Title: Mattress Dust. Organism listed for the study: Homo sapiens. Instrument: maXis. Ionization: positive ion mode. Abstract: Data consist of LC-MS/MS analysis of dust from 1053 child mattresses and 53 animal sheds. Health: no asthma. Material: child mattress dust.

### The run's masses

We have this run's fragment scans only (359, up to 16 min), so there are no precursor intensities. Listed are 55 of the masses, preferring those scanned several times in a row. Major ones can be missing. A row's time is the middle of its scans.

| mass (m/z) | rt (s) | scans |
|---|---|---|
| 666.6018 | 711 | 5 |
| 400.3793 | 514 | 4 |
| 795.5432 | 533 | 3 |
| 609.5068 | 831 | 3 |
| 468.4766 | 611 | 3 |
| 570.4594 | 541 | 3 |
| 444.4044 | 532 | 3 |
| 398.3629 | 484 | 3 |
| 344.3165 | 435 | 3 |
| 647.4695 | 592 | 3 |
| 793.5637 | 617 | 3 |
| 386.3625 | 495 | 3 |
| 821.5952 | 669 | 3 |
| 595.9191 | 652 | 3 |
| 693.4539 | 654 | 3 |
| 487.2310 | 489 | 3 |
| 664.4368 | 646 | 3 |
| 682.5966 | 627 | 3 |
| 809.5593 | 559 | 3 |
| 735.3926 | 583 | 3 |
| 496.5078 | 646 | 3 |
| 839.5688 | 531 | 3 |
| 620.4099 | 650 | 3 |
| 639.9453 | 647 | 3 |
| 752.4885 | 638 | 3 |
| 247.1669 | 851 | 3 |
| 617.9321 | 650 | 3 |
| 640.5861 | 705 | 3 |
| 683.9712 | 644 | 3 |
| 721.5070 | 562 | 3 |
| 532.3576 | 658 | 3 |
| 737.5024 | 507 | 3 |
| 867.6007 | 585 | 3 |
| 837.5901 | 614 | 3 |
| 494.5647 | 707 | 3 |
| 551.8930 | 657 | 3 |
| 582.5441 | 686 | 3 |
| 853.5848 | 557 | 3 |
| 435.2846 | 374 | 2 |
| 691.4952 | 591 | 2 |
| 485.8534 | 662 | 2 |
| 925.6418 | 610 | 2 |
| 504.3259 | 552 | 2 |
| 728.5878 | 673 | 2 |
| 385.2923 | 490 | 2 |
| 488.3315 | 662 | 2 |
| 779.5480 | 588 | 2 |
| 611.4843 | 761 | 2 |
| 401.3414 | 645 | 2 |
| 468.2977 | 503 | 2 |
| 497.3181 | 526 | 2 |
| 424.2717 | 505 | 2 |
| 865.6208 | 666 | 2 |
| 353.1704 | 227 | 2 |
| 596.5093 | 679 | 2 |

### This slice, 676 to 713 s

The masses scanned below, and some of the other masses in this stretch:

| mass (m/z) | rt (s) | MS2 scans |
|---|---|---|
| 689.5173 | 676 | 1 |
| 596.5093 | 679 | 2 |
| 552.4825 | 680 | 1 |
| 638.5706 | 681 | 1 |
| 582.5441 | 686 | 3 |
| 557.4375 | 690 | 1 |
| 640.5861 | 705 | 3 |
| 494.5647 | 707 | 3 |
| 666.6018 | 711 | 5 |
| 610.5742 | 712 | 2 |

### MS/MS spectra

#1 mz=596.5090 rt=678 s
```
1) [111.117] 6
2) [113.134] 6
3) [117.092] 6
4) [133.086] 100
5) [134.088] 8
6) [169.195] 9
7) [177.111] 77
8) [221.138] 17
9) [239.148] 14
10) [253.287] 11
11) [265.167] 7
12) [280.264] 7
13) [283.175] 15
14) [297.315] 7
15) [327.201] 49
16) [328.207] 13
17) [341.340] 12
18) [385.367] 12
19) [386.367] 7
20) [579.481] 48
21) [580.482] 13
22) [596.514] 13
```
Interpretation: [M+NH4]+ of C32H66O8; a weak lead is CCCCCCCCCCCCCCCCCCOCCOCCOCCOCCOCCOCCOCCO or something close to it. Likely class: Organooxygen compounds.
Peak formulas, by exact mass:
  111.117 C8H15+
  113.134 C8H17+
  117.092 C6H13O2+
  169.195 C12H25+
  239.148 C10H23O6+
  253.287 C18H37+
  280.264 C18H34NO+
  283.175 C12H27O7+
  297.315 C20H41O+
  327.201 C14H31O8+
  579.481 C32H67O8+
  596.514 precursor

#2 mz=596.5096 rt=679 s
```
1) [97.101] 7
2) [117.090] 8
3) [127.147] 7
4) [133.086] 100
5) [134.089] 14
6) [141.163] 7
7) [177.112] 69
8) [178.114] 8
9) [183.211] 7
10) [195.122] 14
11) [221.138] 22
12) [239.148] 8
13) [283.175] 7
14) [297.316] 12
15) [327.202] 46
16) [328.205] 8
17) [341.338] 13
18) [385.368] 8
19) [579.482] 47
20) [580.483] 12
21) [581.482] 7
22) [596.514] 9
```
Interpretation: [M+NH4]+ of C32H66O8; a weak lead is CCCCCCCCCCCCCCCCCCOCCOCCOCCOCCOCCOCCOCCO or something close to it.
Peak formulas, by exact mass:
  97.101 C7H13+
  117.090 C6H13O2+
  127.147 C9H19+
  141.163 C10H21+
  183.211 C13H27+
  195.122 C8H19O5+
  239.148 C10H23O6+
  283.175 C12H27O7+
  297.316 C20H41O+
  327.202 C14H31O8+
  579.482 C32H67O8+
  596.514 precursor

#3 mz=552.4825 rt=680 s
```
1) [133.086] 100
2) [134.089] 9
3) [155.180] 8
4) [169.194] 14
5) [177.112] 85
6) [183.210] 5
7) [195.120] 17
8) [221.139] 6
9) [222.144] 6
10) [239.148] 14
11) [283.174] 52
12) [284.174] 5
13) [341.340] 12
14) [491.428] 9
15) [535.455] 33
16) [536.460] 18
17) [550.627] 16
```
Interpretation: [M+NH4]+ of C30H62O7; a weak lead is CCCCCCCCCCCCCCCCCCOCCOCCOCCOCCOCCOCCO or something close to it.
Candidates for C30H62O7 [M+NH4]+, with the chance of each:
  CCCCCCCCCCCCCCCCCCOCCOCCOCCOCCOCCOCCO: 41%
  not listed: 59%
Peak formulas, by exact mass:
  155.180 C11H23+
  169.194 C12H25+
  183.210 C13H27+
  239.148 C10H23O6+
  283.174 C12H27O7+
  491.428 C28H59O6+
  535.455 C30H63O7+

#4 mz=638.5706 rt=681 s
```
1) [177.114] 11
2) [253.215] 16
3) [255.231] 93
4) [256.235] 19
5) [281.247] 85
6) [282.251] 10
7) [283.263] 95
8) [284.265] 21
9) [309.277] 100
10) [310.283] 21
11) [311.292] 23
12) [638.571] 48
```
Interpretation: Ion C39H76NO5+, likely [M]+ of C39H76NO5; structure open.
Candidates for C39H76NO5 [M]+, with the chance of each:
  CCCCCCCCC=CCCCCCCCC(=O)OCC[N+](C)(CCO)CCOC(=O)CCCCCCCCCCCCC (in silico): 15%
  not listed: 85%
Peak formulas, by exact mass:
  253.215 C16H29O2+
  255.231 C16H31O2+
  281.247 C18H33O2+
  283.263 C18H35O2+
  309.277 C20H37O2+
  311.292 C20H39O2+
  638.571 precursor

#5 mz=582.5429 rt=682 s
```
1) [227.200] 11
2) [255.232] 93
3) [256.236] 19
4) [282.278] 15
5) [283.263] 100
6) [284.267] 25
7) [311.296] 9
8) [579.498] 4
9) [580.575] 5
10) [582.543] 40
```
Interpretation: Ion formula probably C36H72NO4+.
Peak formulas, by exact mass:
  227.200 C14H27O2+
  255.232 C16H31O2+
  282.278 C18H36NO+
  283.263 C18H35O2+
  311.296 C20H39O2+
  582.543 precursor

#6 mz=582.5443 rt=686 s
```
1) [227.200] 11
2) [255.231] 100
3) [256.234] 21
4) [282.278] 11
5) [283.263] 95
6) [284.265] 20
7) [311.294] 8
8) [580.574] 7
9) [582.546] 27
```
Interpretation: Ion formula probably C36H72NO4+.
Peak formulas, by exact mass:
  227.200 C14H27O2+
  255.231 C16H31O2+
  282.278 C18H36NO+
  283.263 C18H35O2+
  311.294 C20H39O2+
  582.546 precursor

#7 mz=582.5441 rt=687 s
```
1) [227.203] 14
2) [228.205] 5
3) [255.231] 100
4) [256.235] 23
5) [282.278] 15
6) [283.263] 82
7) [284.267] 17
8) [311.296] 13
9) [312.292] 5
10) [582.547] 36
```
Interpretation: Ion formula probably C36H72NO4+.
Peak formulas, by exact mass:
  255.231 C16H31O2+
  282.278 C18H36NO+
  283.263 C18H35O2+
  311.296 C20H39O2+
  312.292 C19H38NO2+
  582.547 precursor

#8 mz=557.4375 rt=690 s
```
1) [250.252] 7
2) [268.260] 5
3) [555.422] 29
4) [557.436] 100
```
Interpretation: Ion formula C30H62NaO7+; adduct and structure open. This ion alone may not settle the call.

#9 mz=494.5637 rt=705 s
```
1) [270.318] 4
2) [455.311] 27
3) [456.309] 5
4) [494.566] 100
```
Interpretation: Ion formula probably C34H72N+. A better scan would help confirm this.

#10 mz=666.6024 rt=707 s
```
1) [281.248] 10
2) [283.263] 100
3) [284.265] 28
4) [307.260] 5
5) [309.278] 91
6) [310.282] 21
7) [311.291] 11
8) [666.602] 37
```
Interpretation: Ion C41H80NO5+, likely [M]+ of C41H80NO5; structure open.
Candidates for C41H80NO5 [M]+, with the chance of each:
  CCCCCCCCC=CCCCCCCCC(=O)OCC[N+](C)(CCO)CCOC(=O)CCCCCCCCCCCCCCC (in silico): 20%
  not listed: 80%
Peak formulas, by exact mass:
  281.248 C18H33O2+
  283.263 C18H35O2+
  307.260 C20H35O2+
  309.278 C20H37O2+
  311.291 C20H39O2+
  666.602 precursor

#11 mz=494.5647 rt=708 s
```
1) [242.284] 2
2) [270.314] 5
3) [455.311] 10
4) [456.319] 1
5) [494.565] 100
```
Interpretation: Ion formula probably C34H72N+.

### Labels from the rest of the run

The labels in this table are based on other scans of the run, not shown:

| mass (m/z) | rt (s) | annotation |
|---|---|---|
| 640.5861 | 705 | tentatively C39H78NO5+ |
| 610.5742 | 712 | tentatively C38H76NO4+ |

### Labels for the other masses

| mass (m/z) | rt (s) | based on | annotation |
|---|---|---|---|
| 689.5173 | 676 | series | probably a PEG-type polymer or detergent, in a series 44.026 Da apart in neutral mass |
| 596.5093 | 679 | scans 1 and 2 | tentatively CCCCCCCCCCCCCCCCCCOCCOCCOCCOCCOCCOCCOCCO or an isomer, C32H66O8 [M+NH4]+, usually a lab contaminant |
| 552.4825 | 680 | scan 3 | tentatively CCCCCCCCCCCCCCCCCCOCCOCCOCCOCCOCCOCCO or an isomer, C30H62O7 [M+NH4]+, usually a lab contaminant |
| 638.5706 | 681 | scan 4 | probably C39H76NO5 [M]+ |
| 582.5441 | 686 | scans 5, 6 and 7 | tentatively C36H72NO4+ |
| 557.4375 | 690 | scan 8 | probably C30H62NaO7+ |
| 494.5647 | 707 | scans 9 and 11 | tentatively C34H72N+ |
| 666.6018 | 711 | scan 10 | probably C41H80NO5 [M]+ |